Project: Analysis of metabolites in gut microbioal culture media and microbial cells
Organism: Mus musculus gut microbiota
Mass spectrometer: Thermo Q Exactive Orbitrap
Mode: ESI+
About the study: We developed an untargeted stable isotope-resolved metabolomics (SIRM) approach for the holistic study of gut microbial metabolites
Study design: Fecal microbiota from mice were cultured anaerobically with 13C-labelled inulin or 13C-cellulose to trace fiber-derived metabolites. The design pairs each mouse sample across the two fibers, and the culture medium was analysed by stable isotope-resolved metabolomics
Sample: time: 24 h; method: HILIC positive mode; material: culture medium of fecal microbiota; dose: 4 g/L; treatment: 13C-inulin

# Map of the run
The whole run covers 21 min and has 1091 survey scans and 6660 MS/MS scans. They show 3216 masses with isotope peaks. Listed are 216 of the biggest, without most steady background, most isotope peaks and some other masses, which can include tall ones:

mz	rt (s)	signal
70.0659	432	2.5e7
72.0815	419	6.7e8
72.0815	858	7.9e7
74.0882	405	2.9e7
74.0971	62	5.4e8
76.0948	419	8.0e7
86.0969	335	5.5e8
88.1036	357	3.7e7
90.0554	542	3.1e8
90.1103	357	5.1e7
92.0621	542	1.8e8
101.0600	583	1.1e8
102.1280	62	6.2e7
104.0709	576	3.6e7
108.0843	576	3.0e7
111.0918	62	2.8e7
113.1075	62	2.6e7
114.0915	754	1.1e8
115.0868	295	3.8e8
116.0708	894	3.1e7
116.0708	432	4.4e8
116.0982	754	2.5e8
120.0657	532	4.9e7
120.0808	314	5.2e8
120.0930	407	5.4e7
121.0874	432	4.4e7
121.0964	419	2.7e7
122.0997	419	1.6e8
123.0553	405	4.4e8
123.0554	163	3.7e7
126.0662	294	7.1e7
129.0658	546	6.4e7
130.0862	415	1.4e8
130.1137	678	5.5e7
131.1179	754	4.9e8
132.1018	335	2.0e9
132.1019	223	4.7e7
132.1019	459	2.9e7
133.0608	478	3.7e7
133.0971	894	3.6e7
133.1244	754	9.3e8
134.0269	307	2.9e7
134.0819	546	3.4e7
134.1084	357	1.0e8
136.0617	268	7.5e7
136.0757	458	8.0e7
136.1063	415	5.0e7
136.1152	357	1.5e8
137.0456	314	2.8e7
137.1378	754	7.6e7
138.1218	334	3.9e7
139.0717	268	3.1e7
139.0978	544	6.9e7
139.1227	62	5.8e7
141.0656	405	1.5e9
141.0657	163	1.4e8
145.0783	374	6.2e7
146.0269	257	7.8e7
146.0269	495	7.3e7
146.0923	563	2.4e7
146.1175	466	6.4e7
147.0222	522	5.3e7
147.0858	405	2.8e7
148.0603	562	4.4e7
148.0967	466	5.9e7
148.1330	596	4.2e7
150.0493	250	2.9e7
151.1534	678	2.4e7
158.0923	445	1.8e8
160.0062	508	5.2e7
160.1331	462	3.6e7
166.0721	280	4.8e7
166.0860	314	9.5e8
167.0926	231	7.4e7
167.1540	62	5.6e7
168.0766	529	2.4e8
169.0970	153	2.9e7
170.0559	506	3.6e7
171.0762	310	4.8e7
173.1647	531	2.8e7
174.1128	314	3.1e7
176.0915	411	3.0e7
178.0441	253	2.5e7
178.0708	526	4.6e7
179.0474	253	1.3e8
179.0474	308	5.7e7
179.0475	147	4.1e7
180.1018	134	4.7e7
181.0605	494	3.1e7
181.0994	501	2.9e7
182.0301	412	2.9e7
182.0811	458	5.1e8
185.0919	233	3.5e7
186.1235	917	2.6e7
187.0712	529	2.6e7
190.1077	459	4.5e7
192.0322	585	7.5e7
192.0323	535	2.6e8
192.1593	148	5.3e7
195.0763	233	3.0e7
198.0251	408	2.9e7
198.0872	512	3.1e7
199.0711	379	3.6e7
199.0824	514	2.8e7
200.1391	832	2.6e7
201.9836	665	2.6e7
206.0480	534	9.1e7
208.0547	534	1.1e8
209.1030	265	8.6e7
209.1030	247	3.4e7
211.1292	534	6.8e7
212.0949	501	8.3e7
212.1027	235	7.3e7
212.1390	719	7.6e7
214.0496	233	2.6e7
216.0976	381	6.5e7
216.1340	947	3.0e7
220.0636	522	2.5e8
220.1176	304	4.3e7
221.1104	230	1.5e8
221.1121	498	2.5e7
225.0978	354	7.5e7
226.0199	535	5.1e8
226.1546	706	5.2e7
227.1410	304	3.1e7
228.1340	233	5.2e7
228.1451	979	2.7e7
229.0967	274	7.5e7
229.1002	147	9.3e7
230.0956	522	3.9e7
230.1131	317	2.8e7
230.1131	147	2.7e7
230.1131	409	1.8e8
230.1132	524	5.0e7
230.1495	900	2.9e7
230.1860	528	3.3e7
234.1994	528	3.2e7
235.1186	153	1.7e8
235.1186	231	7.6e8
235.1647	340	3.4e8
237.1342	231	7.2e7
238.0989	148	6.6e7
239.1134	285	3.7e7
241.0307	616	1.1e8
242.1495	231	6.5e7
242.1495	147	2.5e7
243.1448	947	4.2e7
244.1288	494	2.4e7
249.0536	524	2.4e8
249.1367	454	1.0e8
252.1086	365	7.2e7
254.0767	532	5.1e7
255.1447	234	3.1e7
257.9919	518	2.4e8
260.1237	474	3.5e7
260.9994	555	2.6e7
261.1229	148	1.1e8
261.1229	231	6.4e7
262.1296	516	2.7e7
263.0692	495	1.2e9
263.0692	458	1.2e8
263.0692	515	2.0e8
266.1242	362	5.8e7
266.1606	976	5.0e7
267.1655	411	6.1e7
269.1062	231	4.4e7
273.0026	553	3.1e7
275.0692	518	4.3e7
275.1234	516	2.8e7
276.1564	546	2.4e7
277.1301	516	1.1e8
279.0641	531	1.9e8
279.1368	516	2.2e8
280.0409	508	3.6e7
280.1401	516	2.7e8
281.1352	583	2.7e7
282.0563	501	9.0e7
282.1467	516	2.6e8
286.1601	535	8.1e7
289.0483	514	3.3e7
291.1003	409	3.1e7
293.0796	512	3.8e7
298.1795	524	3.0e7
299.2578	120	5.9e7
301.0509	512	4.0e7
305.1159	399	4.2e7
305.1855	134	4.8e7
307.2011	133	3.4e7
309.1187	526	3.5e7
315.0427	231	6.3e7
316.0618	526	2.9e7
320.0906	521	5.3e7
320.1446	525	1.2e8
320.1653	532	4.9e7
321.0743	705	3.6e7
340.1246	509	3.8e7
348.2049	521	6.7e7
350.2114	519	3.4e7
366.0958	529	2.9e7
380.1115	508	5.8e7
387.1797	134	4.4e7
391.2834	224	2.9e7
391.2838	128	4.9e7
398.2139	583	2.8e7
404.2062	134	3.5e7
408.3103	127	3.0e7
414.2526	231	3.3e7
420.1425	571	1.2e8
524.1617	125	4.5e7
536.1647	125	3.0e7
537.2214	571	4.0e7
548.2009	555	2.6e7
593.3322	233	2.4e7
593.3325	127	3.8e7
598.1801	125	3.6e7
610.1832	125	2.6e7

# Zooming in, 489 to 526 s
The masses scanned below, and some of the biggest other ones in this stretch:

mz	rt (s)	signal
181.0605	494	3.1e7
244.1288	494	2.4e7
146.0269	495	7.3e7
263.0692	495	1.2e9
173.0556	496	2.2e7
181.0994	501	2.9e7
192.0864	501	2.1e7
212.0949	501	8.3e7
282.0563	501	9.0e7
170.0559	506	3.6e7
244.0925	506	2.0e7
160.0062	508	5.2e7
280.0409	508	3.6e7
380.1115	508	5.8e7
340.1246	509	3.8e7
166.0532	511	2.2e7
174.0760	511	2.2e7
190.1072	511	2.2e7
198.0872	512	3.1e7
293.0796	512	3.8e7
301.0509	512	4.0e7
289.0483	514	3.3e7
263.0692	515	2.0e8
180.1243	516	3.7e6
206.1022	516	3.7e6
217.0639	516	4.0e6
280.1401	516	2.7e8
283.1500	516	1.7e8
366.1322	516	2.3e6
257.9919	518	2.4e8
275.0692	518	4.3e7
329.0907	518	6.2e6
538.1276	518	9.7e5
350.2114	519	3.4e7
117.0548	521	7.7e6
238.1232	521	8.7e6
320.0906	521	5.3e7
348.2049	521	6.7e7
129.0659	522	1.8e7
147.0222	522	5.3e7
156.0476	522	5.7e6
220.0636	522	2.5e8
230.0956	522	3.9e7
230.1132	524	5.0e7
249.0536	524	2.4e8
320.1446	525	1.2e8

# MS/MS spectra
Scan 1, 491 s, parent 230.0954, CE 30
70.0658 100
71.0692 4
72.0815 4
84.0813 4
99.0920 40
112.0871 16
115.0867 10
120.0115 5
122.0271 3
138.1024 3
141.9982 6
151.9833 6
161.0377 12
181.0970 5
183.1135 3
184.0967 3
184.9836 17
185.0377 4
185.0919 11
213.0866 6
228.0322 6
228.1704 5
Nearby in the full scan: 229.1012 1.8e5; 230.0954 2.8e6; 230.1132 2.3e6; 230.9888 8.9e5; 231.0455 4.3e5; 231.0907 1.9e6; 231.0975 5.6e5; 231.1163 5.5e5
Tentative composition C9H16N3O2S+. Confidence 0.81.
Annotated peaks: 185.0377 C7H9N2O2S+ (C2H7N lost) | 181.0970 C9H13N2O2+ (H3NS lost) | 161.0377 C5H9N2O2S+ (C4H7N lost) | 120.0115 C3H6NO2S+ | 115.0867 C5H11N2O+ | 112.0871 C5H10N3+ | 99.0920 C5H11N2+ | 72.0815 C4H10N+ | 70.0658 C4H8N+

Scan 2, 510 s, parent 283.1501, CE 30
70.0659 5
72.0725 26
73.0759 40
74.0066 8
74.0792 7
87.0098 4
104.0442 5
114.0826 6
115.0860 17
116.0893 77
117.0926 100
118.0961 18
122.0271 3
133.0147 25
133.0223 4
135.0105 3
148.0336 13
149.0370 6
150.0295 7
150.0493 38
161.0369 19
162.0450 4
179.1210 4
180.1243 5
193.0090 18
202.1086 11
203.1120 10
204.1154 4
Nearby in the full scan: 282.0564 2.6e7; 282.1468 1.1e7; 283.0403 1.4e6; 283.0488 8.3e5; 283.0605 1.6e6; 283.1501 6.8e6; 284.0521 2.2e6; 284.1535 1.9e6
Fragments with one fitting formula: 150.0295 C6H4N3O2+, 73.0759 C3H9N2+.

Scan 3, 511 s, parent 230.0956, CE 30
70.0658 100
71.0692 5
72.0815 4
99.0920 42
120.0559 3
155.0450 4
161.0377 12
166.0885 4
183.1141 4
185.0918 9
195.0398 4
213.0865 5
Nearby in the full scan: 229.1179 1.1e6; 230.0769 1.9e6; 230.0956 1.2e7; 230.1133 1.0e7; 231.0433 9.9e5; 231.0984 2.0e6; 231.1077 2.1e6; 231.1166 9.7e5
Tentative composition C9H16N3O2S+. Confidence 0.81. The spectrum may be mixed.
Annotated peaks: 161.0377 C5H9N2O2S+ (C4H7N lost) | 99.0920 C5H11N2+ | 72.0815 C4H10N+ | 70.0658 C4H8N+

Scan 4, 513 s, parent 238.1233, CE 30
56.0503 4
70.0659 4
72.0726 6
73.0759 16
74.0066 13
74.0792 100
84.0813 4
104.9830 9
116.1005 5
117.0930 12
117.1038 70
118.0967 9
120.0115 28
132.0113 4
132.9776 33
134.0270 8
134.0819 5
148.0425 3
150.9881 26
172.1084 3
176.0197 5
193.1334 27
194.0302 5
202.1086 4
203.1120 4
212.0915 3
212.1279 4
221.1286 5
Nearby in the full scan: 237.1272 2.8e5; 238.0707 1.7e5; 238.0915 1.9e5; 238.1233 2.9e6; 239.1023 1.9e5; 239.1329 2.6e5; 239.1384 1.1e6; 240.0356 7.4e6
Fragments with one fitting formula: 134.0819 C5H12NO3+, 73.0759 C3H9N2+.

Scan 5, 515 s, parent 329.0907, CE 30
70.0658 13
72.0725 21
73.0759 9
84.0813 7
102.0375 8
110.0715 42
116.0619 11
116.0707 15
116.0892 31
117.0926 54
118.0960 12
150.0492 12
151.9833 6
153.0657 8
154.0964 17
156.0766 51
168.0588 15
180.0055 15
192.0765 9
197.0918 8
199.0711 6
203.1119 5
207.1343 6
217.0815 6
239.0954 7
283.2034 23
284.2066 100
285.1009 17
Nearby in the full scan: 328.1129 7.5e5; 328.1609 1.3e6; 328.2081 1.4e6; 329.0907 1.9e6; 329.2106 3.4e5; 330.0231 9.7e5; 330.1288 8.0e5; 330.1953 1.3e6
Ion formula C12H17N4O5S+; adduct and structure open. This scan alone may not settle the call. Some main peaks are unassigned, so the spectrum may be mixed.

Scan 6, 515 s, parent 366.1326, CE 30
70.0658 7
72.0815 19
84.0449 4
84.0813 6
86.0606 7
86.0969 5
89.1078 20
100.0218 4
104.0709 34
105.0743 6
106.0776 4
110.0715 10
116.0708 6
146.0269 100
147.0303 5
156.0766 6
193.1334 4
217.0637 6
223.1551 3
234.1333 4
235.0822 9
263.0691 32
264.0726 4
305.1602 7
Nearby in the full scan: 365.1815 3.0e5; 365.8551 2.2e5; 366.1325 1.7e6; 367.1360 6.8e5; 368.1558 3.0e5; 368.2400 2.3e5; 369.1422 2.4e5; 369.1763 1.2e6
Fragments with one fitting formula: 156.0766 C6H10N3O2+, 116.0708 C5H10NO2+, 110.0715 C5H8N3+, 104.0709 C4H10NO2+, 89.1078 C4H13N2+, 86.0969 C5H12N+, 86.0606 C4H8NO+, 84.0813 C5H10N+, 72.0815 C4H10N+, 70.0658 C4H8N+.

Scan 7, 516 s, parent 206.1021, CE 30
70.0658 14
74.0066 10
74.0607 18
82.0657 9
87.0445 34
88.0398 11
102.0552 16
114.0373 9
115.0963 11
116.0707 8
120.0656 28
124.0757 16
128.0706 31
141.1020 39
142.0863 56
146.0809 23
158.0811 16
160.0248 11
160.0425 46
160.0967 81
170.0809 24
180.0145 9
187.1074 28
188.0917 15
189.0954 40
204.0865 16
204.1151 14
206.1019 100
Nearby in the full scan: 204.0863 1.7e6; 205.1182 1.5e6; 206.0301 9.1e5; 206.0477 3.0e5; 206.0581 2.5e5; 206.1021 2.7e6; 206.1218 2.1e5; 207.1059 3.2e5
C8H16NO5+; most likely C8H15NO5 as [M+H]+. No structure assigned. Confidence 0.95. Likely class: Carboxylic acids and derivatives.
Annotated peaks: 206.1019 C8H16NO5+ precursor | 188.0917 C8H14NO4+ (H2O lost) | 170.0809 C8H12NO3+ (2 H2O lost) | 160.0967 C7H14NO3+ (CH2O2 lost) | 158.0811 C7H12NO3+ (CH4O2 lost) | 146.0809 C6H12NO3+ (C2H4O2 lost) | 142.0863 C7H12NO2+ (CH2O2 + H2O lost) | 128.0706 C6H10NO2+ (C2H6O3 lost) | 124.0757 C7H10NO+ | 120.0656 C4H10NO3+ (C4H6O2 lost) | 116.0707 C5H10NO2+ (C3H6O3 lost) | 102.0552 C4H8NO2+ | 88.0398 C3H6NO2+ | 87.0445 C4H7O2+ | 82.0657 C5H8N+ | 74.0607 C3H8NO+ | 70.0658 C4H8N+

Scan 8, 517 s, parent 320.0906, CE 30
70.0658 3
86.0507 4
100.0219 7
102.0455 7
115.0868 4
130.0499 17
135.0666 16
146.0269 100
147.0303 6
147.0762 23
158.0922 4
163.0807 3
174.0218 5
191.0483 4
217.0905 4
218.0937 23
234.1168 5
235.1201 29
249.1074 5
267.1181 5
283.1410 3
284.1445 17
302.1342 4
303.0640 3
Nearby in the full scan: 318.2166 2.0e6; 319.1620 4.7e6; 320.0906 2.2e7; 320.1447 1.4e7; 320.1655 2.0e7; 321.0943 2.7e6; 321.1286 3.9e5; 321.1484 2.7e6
Tentative composition C11H18N3O6S+. Confidence 0.78. Likely class: Carboxylic acids and derivatives. The spectrum may be mixed.
Annotated peaks: 218.0937 C11H12N3O2+ | 191.0483 C6H11N2O3S+ | 174.0218 C6H8NO3S+ | 158.0922 C6H12N3O2+ | 147.0762 C5H11N2O3+ | 146.0269 C5H8NO2S+ | 130.0499 C5H8NO3+ | 115.0868 C5H11N2O+ | 100.0219 C4H6NS+

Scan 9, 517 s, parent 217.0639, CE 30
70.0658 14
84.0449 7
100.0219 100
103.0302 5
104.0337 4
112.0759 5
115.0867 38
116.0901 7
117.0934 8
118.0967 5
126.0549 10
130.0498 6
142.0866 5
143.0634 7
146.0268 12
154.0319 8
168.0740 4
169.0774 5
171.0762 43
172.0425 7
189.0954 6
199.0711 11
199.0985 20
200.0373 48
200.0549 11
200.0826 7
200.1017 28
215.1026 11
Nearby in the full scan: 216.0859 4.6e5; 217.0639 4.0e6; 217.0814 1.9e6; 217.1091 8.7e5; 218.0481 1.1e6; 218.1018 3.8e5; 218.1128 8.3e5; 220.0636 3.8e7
Tentative composition C8H13N2O3S+. Confidence 0.88.
Annotated peaks: 200.0373 C8H10NO3S+ (NH3 lost) | 172.0425 C7H10NO2S+ (CH3NO lost) | 171.0762 C7H11N2O3+ (CH2S lost) | 154.0319 C7H8NOS+ (CH5NO2 lost) | 146.0268 C5H8NO2S+ (C3H5NO lost) | 143.0634 C6H11N2S+ (C2H2O3 lost) | 142.0866 C7H12NO2+ (CHNOS lost) | 130.0498 C5H8NO3+ (C3H5NS lost) | 126.0549 C6H8NO2+ (C2H5NOS lost) | 115.0867 C5H11N2O+ | 112.0759 C6H10NO+ | 104.0337 C3H6NO3+ | 100.0219 C4H6NS+ | 84.0449 C4H6NO+ | 70.0658 C4H8N+

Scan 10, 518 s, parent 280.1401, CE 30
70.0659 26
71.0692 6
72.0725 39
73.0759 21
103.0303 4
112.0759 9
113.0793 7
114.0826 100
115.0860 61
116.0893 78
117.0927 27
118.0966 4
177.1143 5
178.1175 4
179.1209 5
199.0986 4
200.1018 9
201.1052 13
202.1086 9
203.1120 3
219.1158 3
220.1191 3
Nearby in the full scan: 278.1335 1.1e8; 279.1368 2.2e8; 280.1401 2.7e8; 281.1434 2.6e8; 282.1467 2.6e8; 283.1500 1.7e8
Fragments with one fitting formula: 112.0759 C6H10NO+, 73.0759 C3H9N2+, 70.0659 C4H8N+. Commonly read as 70.0659 (proline immonium), though other structures fit.

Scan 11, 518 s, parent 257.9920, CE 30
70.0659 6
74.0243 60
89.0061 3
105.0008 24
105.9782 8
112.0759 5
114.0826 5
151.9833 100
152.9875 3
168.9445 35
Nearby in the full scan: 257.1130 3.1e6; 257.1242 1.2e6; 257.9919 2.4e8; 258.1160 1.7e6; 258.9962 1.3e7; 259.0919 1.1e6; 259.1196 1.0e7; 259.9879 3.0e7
C6H12NO4S3+; most likely C6H11NO4S3 as [M+H]+. No structure assigned. Confidence 0.96. Likely class: Carboxylic acids and derivatives.
Structure candidates for C6H11NO4S3 [M+H]+, most likely first: 0.13 NC(CSSSCCC(=O)O)C(=O)O (in silico) | 0.87 something else
Annotated peaks: 168.9445 C3H5O2S3+ (C3H7NO2 lost) | 151.9833 C3H6NO2S2+ | 112.0759 C6H10NO+ | 105.9782 C2H4NS2+ | 105.0008 C3H5O2S+ | 74.0243 C2H4NO2+ | 70.0659 C4H8N+

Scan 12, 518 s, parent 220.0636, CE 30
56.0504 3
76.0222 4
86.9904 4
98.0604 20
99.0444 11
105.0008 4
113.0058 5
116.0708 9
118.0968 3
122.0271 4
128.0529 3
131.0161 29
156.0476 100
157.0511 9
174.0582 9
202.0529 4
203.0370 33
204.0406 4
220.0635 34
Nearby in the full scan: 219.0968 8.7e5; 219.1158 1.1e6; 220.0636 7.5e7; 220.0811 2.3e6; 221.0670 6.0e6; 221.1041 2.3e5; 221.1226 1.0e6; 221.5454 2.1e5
C8H14NO4S+; most likely C8H13NO4S as [M+H]+. No structure assigned. Confidence 0.90. Likely class: Carboxylic acids and derivatives.
Structure candidates for C8H13NO4S [M+H]+, most likely first: 0.13 O=C(O)CCCC1NC(C(=O)O)CS1 (in silico) | 0.87 something else
Annotated peaks: 220.0635 C8H14NO4S+ precursor | 203.0370 C8H11O4S+ (NH3 lost) | 174.0582 C7H12NO2S+ (CH2O2 lost) | 156.0476 C7H10NOS+ (CH2O2 + H2O lost) | 131.0161 C5H7O2S+ (C3H7NO2 lost) | 116.0708 C5H10NO2+ | 113.0058 C5H5OS+ | 105.0008 C3H5O2S+ | 99.0444 C5H7O2+ | 98.0604 C5H8NO+ | 86.9904 C3H3OS+ | 76.0222 C2H6NS+

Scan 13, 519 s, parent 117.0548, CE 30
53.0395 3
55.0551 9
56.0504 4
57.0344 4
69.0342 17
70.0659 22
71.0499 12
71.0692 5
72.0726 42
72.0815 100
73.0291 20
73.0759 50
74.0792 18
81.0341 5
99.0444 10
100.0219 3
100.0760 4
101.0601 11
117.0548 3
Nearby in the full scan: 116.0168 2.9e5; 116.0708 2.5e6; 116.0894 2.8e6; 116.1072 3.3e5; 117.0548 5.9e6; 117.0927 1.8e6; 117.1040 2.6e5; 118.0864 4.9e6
Neutral losses: CH2O2 to 71.0499. Fragments with one fitting formula: 101.0601 C5H9O2+, 99.0444 C5H7O2+, 73.0291 C3H5O2+, 71.0499 C4H7O+.

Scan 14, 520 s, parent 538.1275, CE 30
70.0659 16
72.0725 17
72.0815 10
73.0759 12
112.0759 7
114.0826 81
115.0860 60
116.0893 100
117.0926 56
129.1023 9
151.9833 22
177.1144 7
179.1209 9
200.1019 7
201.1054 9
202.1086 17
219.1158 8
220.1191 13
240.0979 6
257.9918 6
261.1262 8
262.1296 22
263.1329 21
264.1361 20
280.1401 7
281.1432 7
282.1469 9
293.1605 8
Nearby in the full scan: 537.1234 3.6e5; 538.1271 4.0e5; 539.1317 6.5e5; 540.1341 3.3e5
Fragments with one fitting formula: 129.1023 C6H13N2O+, 112.0759 C6H10NO+, 73.0759 C3H9N2+, 72.0815 C4H10N+, 70.0659 C4H8N+. Commonly read as 70.0659 (proline immonium), though other structures fit.

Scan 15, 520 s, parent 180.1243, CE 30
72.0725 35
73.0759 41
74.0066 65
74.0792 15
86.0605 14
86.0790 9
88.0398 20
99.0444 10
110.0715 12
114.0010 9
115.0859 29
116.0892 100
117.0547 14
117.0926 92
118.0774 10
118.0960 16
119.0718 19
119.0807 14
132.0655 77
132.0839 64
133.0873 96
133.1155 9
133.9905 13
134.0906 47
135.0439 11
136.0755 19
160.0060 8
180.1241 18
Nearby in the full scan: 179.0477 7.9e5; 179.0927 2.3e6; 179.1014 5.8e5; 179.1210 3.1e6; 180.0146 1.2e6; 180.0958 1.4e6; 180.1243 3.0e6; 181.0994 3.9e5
Fragments with one fitting formula: 110.0715 C5H8N3+, 73.0759 C3H9N2+.

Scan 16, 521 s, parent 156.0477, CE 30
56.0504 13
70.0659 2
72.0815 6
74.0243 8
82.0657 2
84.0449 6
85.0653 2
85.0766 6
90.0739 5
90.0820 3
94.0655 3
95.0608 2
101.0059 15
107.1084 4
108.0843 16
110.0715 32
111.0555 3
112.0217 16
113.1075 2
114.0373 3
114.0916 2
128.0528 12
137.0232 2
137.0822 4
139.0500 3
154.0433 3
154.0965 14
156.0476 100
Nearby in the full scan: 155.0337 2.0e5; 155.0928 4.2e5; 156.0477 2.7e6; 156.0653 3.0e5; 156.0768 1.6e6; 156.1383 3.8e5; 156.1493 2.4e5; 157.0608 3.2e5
Elutes with scan 12, which has this ion among its fragments, so it may be a piece broken off in the ion source. Going by this scan only: Ion formula C7H10NOS+; adduct and structure open. Possibly formed in the source.

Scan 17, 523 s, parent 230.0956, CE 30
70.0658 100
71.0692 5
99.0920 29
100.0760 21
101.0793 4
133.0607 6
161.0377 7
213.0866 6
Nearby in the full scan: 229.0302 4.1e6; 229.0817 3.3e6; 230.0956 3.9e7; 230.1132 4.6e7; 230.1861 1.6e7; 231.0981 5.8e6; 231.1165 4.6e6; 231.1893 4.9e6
Tentative composition C9H16N3O2S+. Confidence 0.81. The spectrum may be mixed.
Annotated peaks: 161.0377 C5H9N2O2S+ (C4H7N lost) | 100.0760 C5H10NO+ | 99.0920 C5H11N2+ | 70.0658 C4H8N+

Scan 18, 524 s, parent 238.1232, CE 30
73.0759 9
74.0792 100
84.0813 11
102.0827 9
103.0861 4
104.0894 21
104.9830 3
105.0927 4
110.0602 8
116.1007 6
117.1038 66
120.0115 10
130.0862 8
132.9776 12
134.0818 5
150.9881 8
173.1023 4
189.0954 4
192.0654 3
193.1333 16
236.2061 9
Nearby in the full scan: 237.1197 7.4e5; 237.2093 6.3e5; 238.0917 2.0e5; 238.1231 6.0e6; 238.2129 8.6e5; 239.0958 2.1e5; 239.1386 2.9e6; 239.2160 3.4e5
Fragments with one fitting formula: 130.0862 C6H12NO2+, 84.0813 C5H10N+, 73.0759 C3H9N2+.

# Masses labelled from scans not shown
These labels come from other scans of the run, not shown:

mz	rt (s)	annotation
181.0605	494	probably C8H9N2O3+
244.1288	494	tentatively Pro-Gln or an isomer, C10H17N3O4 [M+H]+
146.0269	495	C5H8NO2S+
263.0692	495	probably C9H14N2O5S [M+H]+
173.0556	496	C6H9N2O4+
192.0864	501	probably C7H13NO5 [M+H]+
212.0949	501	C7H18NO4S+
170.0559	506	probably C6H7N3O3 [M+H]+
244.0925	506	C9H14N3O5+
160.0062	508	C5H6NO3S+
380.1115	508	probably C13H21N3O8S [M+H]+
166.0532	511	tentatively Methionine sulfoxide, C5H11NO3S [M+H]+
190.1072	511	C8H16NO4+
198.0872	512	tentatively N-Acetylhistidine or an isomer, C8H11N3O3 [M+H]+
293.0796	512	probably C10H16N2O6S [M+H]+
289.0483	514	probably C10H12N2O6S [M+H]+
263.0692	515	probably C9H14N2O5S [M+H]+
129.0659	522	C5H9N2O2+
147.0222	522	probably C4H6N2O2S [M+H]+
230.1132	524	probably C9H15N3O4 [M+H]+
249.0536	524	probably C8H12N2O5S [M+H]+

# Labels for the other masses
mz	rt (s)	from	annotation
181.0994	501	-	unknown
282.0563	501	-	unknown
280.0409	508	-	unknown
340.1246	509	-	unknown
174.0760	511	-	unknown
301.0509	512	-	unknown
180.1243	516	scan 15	unknown
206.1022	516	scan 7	probably C8H15NO5 [M+H]+
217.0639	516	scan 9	tentatively C8H13N2O3S+
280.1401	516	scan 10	unknown
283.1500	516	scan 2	unknown
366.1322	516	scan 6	unknown
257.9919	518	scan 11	probably C6H11NO4S3 [M+H]+
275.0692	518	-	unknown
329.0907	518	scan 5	probably C12H17N4O5S+ (the spectrum may be mixed)
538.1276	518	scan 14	unknown
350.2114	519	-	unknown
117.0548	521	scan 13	unknown
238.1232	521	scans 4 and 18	unknown
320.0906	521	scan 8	tentatively C11H18N3O6S+ (the spectrum may be mixed)
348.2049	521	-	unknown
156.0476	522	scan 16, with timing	C7H10NOS+, probably an in-source fragment of the molecule that gives 220.0636 (C8H13NO4S)
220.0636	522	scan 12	probably C8H13NO4S [M+H]+
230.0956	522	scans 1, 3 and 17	tentatively C9H16N3O2S+
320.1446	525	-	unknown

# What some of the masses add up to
- At 522 s, 2 masses probably come from one molecule, C8H13NO4S: 220.0636 [M+H]+ and 156.0476 fragment.